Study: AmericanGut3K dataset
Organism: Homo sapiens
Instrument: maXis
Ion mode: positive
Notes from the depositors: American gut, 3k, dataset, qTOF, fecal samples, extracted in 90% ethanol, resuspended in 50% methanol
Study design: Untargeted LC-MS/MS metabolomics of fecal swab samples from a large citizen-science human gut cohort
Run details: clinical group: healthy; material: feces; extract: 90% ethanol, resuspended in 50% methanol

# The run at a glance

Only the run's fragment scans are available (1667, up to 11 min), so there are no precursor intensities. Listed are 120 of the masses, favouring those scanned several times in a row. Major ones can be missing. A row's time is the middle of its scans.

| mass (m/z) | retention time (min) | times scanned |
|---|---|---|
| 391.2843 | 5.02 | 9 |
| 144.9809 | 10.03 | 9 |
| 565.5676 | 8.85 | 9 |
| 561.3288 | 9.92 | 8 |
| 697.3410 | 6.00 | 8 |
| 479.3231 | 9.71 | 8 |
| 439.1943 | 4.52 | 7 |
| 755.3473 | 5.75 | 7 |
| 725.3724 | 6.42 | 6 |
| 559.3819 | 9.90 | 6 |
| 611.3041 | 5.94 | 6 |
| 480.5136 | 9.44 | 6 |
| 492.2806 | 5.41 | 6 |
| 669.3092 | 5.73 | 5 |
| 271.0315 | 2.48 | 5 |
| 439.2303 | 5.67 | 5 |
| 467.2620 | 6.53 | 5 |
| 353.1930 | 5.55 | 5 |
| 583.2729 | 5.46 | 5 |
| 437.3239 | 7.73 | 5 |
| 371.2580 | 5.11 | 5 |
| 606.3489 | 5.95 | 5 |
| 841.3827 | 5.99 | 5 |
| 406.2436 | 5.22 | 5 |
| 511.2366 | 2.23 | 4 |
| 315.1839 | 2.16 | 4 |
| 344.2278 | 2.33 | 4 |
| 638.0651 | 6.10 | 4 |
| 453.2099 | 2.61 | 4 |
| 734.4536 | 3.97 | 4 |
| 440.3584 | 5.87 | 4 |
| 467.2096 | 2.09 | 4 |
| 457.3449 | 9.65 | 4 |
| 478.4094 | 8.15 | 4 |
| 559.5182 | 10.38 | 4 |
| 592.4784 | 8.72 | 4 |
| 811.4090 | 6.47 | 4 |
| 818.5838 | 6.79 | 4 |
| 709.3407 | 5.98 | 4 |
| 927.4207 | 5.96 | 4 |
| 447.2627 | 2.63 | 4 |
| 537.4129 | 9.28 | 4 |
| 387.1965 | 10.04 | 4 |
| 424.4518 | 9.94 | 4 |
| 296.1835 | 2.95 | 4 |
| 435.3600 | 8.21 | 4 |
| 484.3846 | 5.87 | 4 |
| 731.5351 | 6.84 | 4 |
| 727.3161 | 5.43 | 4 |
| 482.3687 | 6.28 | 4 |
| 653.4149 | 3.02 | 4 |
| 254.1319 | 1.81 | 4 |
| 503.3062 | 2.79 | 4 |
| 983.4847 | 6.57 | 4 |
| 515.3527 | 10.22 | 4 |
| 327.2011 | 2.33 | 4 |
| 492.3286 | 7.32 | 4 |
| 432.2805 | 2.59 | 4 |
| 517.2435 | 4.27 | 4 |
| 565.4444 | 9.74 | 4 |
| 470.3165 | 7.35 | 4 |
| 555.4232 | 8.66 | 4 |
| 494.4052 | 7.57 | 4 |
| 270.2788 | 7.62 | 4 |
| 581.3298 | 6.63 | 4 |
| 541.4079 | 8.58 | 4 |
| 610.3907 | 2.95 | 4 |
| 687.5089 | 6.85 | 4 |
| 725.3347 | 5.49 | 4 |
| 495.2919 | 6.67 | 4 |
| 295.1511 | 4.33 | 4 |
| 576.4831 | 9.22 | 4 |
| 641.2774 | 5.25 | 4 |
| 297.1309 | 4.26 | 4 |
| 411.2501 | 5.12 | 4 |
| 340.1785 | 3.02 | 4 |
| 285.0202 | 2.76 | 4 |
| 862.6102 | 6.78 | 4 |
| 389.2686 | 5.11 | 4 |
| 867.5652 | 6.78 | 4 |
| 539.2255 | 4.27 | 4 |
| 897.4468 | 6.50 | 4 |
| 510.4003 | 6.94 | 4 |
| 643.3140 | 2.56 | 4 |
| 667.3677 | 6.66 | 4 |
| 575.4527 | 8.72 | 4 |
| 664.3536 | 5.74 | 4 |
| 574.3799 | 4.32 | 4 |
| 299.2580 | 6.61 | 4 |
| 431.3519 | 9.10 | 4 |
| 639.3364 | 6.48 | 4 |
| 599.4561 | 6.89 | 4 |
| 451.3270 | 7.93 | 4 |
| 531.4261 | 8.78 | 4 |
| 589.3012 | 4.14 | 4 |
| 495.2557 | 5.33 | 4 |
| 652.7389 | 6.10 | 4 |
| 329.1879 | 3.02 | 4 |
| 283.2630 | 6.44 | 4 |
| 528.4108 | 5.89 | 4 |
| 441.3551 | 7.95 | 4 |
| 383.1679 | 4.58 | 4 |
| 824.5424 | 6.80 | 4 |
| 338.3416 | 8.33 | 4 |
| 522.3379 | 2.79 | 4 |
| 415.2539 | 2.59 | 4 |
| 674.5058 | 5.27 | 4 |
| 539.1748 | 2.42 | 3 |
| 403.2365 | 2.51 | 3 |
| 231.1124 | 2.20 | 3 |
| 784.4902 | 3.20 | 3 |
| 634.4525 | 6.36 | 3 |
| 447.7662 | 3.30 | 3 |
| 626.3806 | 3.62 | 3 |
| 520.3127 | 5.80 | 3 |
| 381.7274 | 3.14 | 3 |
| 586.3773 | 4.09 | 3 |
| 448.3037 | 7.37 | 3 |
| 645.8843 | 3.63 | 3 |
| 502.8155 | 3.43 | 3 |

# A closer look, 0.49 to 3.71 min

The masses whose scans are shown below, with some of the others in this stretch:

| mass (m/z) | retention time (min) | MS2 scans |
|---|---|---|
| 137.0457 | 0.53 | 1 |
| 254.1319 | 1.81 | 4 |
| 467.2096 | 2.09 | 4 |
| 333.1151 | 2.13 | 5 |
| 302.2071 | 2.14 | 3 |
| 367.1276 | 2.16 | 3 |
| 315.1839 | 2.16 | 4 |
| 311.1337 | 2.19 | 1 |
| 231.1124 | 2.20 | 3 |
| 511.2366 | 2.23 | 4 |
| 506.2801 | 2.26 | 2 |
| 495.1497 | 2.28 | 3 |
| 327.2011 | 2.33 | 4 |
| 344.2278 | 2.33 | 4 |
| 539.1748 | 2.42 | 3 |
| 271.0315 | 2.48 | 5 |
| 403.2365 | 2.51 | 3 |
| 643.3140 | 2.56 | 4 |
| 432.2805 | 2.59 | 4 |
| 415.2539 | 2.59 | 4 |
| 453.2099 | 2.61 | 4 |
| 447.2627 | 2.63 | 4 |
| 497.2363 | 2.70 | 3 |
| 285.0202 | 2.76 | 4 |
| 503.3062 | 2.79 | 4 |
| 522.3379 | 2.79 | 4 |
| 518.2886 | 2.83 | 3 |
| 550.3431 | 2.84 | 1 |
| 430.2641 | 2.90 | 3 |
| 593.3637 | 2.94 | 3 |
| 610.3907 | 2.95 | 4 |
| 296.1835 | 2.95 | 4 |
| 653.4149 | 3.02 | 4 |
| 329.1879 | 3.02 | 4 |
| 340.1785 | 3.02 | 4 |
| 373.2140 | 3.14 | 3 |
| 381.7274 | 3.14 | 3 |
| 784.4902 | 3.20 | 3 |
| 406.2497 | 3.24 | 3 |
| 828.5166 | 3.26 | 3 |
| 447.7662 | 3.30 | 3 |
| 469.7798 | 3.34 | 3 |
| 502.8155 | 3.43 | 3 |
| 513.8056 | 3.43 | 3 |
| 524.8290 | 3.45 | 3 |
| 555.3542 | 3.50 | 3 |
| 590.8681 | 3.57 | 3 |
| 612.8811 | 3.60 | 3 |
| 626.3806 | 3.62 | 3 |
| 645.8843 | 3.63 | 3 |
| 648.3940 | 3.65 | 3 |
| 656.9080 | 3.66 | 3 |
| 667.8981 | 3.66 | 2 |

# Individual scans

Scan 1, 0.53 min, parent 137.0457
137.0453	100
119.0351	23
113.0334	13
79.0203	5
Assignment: Ion C5H5N4O+, likely [M+H]+ of C5H4N4O; structure open.
Annotated peaks: 137.0453: C5H5N4O+ precursor; 119.0351: C5H3N4+ loss of H2O
Chance of each structure for C5H4N4O [M+H]+: N-(1-cyanoimidazol-4-yl)formamide, N#Cn1cnc(NC=O)c1: 0.28; 2-Hydroxypurine, O=c1ncc2[nH]cnc2[nH]1: 0.11; 9-hydroxypurine, On1cnc2cncnc21: 0.10; Allopurinol, Oc1ncnc2n[nH]cc12: 0.08; Hypoxanthine, Oc1ncnc2nc[nH]c12: 0.04; other: 0.39

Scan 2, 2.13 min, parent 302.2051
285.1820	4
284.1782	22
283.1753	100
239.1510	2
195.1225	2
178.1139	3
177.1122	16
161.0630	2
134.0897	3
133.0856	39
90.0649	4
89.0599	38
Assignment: Reads as magnesium adduct ion (MgC16H31O2Na+).

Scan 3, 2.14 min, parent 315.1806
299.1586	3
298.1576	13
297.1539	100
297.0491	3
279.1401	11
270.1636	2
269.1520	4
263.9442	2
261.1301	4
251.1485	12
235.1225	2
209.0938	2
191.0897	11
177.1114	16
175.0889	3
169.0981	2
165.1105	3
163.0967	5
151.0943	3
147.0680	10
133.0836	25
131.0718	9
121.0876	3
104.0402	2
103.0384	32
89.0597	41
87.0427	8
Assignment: Reads as magnesium adduct ion (MgC15H31O3S+).

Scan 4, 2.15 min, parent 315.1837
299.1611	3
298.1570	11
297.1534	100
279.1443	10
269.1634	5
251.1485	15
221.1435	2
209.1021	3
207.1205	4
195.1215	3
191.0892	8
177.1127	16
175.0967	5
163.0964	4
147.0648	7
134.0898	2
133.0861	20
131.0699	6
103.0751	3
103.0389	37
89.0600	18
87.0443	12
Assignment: Reads as magnesium adduct ion (MgC15H31O3S+).

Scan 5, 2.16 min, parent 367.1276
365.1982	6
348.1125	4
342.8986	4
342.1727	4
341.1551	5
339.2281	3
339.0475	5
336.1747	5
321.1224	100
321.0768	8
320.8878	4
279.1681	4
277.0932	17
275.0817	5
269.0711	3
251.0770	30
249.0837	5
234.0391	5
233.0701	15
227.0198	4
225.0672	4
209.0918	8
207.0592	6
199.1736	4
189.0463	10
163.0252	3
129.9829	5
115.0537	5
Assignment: Tentative composition C20H19N2O5+. A better scan would help confirm this.
Annotated peaks: 321.1224: C19H17N2O3+ loss of CH2O2; 321.0768: C19H13O5+ loss of CH6N2; 277.0932: C14H15NO5+•; 275.0817: C17H11N2O2+ loss of C3H8O3; 251.0770: C12H13NO5+•; 234.0391: C11H8NO5+; 233.0701: C15H9N2O+; 209.0918: C10H13N2O3+; 115.0537: C9H7+

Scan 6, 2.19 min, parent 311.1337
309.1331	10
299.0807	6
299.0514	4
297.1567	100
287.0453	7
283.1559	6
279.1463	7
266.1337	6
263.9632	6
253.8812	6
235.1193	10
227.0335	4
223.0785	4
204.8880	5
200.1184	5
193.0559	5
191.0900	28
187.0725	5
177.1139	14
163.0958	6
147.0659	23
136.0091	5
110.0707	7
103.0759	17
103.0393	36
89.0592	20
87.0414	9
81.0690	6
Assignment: Ion C12H23O9+, likely [M+H]+ of C12H22O9; structure open. A better scan would help confirm this.
Annotated peaks: 191.0900: C8H15O5+; 163.0958: C7H15O4+; 147.0659: C6H11O4+; 103.0759: C5H11O2+; 103.0393: C4H7O3+; 89.0592: C4H9O2+; 81.0690: C6H9+

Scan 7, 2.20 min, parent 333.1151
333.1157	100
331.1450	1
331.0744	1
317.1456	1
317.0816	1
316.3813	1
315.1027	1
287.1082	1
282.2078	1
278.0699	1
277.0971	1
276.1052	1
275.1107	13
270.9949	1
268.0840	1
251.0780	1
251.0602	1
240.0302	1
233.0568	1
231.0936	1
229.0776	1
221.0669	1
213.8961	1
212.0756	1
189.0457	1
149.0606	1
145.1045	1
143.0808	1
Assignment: Elutes with scan 6, and together they fit one molecule, C12H22O9, as [M+H]+ there and [M+Na]+ here. The ion is then C12H22NaO9+.
Annotated peaks: 333.1157: C12H22NaO9+ precursor; 317.0816: C11H18NaO9+ loss of CH4; 315.1027: C12H20NaO8+ loss of H2O; 287.1082: C11H20NaO7+ loss of CH2O2

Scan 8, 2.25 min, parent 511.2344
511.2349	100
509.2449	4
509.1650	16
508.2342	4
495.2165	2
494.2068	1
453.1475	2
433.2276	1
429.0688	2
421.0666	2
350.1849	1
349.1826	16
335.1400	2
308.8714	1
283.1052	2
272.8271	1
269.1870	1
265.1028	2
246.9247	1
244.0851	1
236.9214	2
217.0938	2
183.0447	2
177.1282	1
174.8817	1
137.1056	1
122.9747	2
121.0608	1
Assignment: Tentative composition C20H40NaO13+. Another ion of the same compound would help confirm this.

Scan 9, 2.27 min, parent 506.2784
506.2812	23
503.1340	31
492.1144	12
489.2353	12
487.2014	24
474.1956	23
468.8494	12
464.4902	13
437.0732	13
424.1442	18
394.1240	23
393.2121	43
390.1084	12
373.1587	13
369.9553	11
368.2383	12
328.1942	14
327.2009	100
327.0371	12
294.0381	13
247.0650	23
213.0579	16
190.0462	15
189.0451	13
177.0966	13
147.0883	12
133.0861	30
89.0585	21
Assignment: Tentative composition C20H44NO13+. A better scan would help confirm this.

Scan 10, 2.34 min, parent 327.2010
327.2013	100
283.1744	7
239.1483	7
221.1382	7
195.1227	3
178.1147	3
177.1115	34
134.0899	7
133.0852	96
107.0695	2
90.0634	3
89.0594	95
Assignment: Ion formula C14H31O8+; adduct and structure open. Likely class: Organooxygen compounds.
Annotated peaks: 327.2013: C14H31O8+ precursor; 283.1744: C12H27O7+ loss of C2H4O; 239.1483: C10H23O6+ loss of C4H8O2; 221.1382: C10H21O5+; 89.0594: C4H9O2+

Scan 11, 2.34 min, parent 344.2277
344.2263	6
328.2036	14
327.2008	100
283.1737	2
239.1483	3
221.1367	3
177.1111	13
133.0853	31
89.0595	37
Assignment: C14H30O8, seen as [M+NH4]+; assigned to heptaethylene glycol, OCCOCCOCCOCCOCCOCCOCCO.
Annotated peaks: 344.2263: C14H34NO8+ precursor; 327.2008: C14H31O8+ loss of NH3; 89.0595: C4H9O2+ (*CCOCCO)
Chance of each structure for C14H30O8 [M+NH4]+: heptaethylene glycol, OCCOCCOCCOCCOCCOCCOCCO: 0.97; other: 0.03

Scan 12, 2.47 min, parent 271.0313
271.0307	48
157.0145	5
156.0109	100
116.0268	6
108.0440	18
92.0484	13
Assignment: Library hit: sulfamethizole; C9H10N4O2S2; [M+H]+; Cc1nnc(NS(=O)(=O)c2ccc(N)cc2)s1. Compound class: Benzene and substituted derivatives.
Annotated peaks: 271.0307: C9H11N4O2S2+ precursor; 156.0109: C6H6NO2S+ (*S(=O)(=O)c1ccc(N)cc1); 116.0268: C3H6N3S+; 108.0440: C6H6NO+; 92.0484: C6H6N+ (*c1ccc(N)cc1)

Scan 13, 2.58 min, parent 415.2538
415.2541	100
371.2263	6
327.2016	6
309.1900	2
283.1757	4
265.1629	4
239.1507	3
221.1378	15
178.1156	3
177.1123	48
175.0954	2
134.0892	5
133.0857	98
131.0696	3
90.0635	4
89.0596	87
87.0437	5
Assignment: Neutral formula C18H38O10 ([M+H]+); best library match Nonaethylene glycol, SMILES OCCOCCOCCOCCOCCOCCOCCOCCOCCO.
Annotated peaks: 415.2541: C18H39O10+ precursor; 371.2263: C16H35O9+ loss of C2H4O; 327.2016: C14H31O8+ (*OCCOCCOCCOCCOCCOCCOCCO); 309.1900: C14H29O7+ (*CCOCCOCCOCCOCCOCCOCCO); 283.1757: C12H27O7+ (*OCCOCCOCCOCCOCCOCCO); 265.1629: C12H25O6+ (*CCOCCOCCOCCOCCOCCO); 221.1378: C10H21O5+ (*CCOCCOCCOCCOCCO); 175.0954: C8H15O4+; 131.0696: C6H11O3+; 89.0596: C4H9O2+ (*CCOCCO); 87.0437: C4H7O2+

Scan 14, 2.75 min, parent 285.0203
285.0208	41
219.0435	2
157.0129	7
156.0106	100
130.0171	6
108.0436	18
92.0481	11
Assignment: [M+H]+, C10H9ClN4O2S, Nc1ccc(S(=O)(=O)Nc2ccc(Cl)nn2)cc1, Sulfachloropyridazine [level 2] Alternative with the same formula: Sulfaclozine (Nc1ccc(S(=O)(=O)Nc2cncc(Cl)n2)cc1).
Annotated peaks: 285.0208: C10H10ClN4O2S+ precursor; 156.0106: C6H6NO2S+; 130.0171: C4H5ClN3+; 108.0436: C6H6NO+

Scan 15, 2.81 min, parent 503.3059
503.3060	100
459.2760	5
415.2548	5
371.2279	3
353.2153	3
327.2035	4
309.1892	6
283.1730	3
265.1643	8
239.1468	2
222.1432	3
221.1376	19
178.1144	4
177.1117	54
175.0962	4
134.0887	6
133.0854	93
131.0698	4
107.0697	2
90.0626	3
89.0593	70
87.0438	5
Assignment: Neutral formula C22H46O12 ([M+H]+); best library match undecaethylene glycol, SMILES OCCOCCOCCOCCOCCOCCOCCOCCOCCOCCOCCO.
Annotated peaks: 503.3060: C22H47O12+ precursor; 283.1730: C12H27O7+ (*OCCOCCOCCOCCOCCOCCO); 265.1643: C12H25O6+ (*CCOCCOCCOCCOCCOCCO); 221.1376: C10H21O5+ (*CCOCCOCCOCCOCCO); 175.0962: C8H15O4+; 131.0698: C6H11O3+; 107.0697: C4H11O3+ (*OCCOCCO); 89.0593: C4H9O2+ (*CCOCCO); 87.0438: C4H7O2+

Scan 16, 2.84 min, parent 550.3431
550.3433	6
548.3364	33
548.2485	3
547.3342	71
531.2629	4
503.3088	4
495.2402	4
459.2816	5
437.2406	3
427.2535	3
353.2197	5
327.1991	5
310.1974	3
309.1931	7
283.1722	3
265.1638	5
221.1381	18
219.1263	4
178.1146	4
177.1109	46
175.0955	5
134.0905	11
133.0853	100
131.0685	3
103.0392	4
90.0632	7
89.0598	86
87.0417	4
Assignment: Ion C23H52NO13+, likely [M+NH4]+ of C23H48O13; structure open.
Annotated peaks: 327.1991: C14H31O8+; 265.1638: C12H25O6+; 221.1381: C10H21O5+; 175.0955: C8H15O4+; 103.0392: C4H7O3+; 89.0598: C4H9O2+
Chance of each structure for C23H48O13 [M+NH4]+: OCCOCCOCCOCCOCCOCCOCCOCCOCCOCCOCCOCO (in silico): 0.06; OCCOCCOCCOCCOCCOCCOCCOCCOCCOCCOCC(O)CO (in silico): 0.05; other: 0.89

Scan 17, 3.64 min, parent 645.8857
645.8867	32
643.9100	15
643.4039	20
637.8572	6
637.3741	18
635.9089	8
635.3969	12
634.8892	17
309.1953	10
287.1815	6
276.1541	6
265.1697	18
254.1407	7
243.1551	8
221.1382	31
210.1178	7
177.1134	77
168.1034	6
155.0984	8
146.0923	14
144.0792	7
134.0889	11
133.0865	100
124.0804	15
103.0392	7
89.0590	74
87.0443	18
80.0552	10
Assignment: Small ions: 103.0392 C4H7O3+, 89.0590 C4H9O2+, 87.0443 C4H7O2+.

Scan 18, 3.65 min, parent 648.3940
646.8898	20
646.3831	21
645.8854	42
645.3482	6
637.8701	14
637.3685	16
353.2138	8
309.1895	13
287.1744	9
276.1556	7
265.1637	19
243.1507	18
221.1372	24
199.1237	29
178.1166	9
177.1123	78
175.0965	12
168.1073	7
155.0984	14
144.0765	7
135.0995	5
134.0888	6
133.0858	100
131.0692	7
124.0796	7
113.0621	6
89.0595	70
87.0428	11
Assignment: Tentative composition C32H58NO12+. A better scan would help confirm this.
Annotated peaks: 309.1895: C14H29O7+; 265.1637: C12H25O6+; 221.1372: C10H21O5+; 175.0965: C8H15O4+; 131.0692: C6H11O3+; 89.0595: C4H9O2+

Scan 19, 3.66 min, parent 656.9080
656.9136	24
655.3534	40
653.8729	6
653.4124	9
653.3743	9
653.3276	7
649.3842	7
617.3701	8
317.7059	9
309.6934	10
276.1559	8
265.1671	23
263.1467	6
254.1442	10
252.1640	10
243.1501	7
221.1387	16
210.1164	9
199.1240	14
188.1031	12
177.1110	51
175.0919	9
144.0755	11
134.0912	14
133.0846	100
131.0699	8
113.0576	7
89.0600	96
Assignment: Small ions: 144.0755 C5H10N3O2+, 89.0600 C4H9O2+.

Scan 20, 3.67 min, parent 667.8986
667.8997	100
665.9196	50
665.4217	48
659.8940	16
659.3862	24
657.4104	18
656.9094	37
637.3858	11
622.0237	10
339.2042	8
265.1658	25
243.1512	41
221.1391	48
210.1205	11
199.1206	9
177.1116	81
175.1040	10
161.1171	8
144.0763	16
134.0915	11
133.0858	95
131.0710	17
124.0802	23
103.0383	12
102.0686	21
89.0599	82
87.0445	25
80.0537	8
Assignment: Small ions: 131.0710 C6H11O3+, 103.0383 C4H7O3+, 89.0599 C4H9O2+, 87.0445 C4H7O2+.

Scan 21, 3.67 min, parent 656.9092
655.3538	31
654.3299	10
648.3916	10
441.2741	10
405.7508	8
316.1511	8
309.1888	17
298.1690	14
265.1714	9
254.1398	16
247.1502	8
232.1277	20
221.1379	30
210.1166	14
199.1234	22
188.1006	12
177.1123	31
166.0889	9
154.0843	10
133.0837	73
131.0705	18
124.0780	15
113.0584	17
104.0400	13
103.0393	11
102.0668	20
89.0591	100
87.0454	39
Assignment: Small ions: 131.0705 C6H11O3+, 103.0393 C4H7O3+, 89.0591 C4H9O2+.

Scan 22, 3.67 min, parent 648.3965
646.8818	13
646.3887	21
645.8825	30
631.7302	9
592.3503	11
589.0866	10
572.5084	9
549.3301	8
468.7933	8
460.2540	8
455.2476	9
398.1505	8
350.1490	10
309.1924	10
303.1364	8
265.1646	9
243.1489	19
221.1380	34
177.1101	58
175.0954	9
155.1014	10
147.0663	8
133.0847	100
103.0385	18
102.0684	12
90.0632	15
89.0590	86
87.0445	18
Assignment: Tentative composition C32H58NO12+. A better scan would help confirm this.
Annotated peaks: 460.2540: C22H38NO9+; 455.2476: C20H39O11+; 350.1490: C22H22O4+•; 309.1924: C17H27NO4+•; 303.1364: C21H19O2+; 265.1646: C12H25O6+; 221.1380: C10H21O5+; 175.0954: C8H15O4+; 103.0385: C4H7O3+; 89.0590: C4H9O2+; 87.0445: C4H7O2+

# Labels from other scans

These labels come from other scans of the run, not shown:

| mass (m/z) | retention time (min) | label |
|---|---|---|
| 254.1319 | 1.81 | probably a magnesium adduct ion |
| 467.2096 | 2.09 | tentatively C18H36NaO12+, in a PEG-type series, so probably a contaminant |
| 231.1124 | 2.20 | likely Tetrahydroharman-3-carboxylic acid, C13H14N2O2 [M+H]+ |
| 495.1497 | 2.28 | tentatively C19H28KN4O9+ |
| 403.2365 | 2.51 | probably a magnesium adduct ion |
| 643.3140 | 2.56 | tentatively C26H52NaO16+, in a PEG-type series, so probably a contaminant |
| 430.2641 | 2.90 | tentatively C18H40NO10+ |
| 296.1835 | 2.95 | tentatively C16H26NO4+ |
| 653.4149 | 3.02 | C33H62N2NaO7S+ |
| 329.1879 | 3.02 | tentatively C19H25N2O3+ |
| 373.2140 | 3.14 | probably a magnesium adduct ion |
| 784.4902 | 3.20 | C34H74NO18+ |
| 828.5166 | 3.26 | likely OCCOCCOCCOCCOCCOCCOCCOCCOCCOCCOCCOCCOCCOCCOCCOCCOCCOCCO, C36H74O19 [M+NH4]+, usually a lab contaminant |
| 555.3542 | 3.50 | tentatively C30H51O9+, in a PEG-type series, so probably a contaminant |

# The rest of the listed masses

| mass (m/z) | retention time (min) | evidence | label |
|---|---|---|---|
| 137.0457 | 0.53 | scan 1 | probably C5H4N4O [M+H]+ |
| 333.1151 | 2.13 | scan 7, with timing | probably [M+Na]+ of the molecule that gives 311.1337 (C12H22O9) |
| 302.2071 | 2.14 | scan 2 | probably a magnesium adduct ion |
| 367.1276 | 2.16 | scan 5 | tentatively C20H19N2O5+ |
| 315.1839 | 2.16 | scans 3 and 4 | probably a magnesium adduct ion |
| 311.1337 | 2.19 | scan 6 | probably C12H22O9 [M+H]+ |
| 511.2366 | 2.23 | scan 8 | tentatively C20H40NaO13+, in a PEG-type series, so probably a contaminant |
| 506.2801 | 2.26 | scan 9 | tentatively C20H44NO13+ |
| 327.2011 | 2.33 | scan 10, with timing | probably [M+H]+ of the molecule that gives 344.2278 (heptaethylene glycol), usually a lab contaminant |
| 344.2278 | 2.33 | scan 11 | heptaethylene glycol, C14H30O8 [M+NH4]+, usually a lab contaminant |
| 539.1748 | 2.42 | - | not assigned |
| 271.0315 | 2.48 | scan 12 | putatively sulfamethizole, C9H10N4O2S2 [M+H]+, often an added standard |
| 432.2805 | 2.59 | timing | probably [M+NH4]+ of the molecule that gives 415.2539 (putatively Nonaethylene glycol), usually a lab contaminant |
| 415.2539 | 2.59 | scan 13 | putatively Nonaethylene glycol, C18H38O10 [M+H]+, usually a lab contaminant |
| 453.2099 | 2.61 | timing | probably [M+K]+ of the molecule that gives 415.2539 (putatively Nonaethylene glycol), usually a lab contaminant |
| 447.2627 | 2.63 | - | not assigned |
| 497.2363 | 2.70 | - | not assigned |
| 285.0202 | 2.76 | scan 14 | putatively Sulfachloropyridazine or an isomer, C10H9ClN4O2S [M+H]+, often an added standard |
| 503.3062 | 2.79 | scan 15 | putatively undecaethylene glycol, C22H46O12 [M+H]+, usually a lab contaminant |
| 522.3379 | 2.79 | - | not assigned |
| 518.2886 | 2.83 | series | probably an ethoxylated polymer, in a series with steps of C2H4O |
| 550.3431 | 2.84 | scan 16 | probably C23H48O13 [M+NH4]+ |
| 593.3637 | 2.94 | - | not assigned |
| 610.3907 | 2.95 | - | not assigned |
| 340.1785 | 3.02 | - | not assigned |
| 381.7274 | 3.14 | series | probably an ethoxylated polymer, in a series with steps of C2H4O |
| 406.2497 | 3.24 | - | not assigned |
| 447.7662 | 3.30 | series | probably an ethoxylated polymer, in a series with steps of C2H4O |
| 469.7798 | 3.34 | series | probably an ethoxylated polymer, in a series with steps of C2H4O |
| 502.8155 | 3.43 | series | probably an ethoxylated polymer, in a series with steps of C2H4O |
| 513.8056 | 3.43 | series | probably an ethoxylated polymer, in a series with steps of C2H4O |
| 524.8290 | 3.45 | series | probably an ethoxylated polymer, in a series with steps of C2H4O |
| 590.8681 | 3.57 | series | probably an ethoxylated polymer, in a series with steps of C2H4O |
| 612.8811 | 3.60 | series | probably an ethoxylated polymer, in a series with steps of C2H4O |
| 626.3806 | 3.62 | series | probably an ethoxylated polymer, in a series with steps of C2H4O |
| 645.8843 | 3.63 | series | probably an ethoxylated polymer, in a series with steps of C2H4O |
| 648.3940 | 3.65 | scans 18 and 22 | tentatively C32H58NO12+, in a PEG-type series, so probably a contaminant |
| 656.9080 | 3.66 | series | probably an ethoxylated polymer, in a series with steps of C2H4O |
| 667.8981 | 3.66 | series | probably an ethoxylated polymer, in a series with steps of C2H4O |

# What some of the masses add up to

- At 2.19 min, 2 masses probably come from one molecule, C12H22O9: 311.1337 [M+H]+ and 333.1151 [M+Na]+.
- At 2.33 min, 2 masses probably come from one molecule, heptaethylene glycol (C14H30O8), usually a lab contaminant: 344.2278 [M+NH4]+ and 327.2011 [M+H]+.
- At 2.59 min, 3 masses probably come from one molecule, putatively Nonaethylene glycol (C18H38O10), usually a lab contaminant: 415.2539 [M+H]+, 432.2805 [M+NH4]+ and 453.2099 [M+K]+.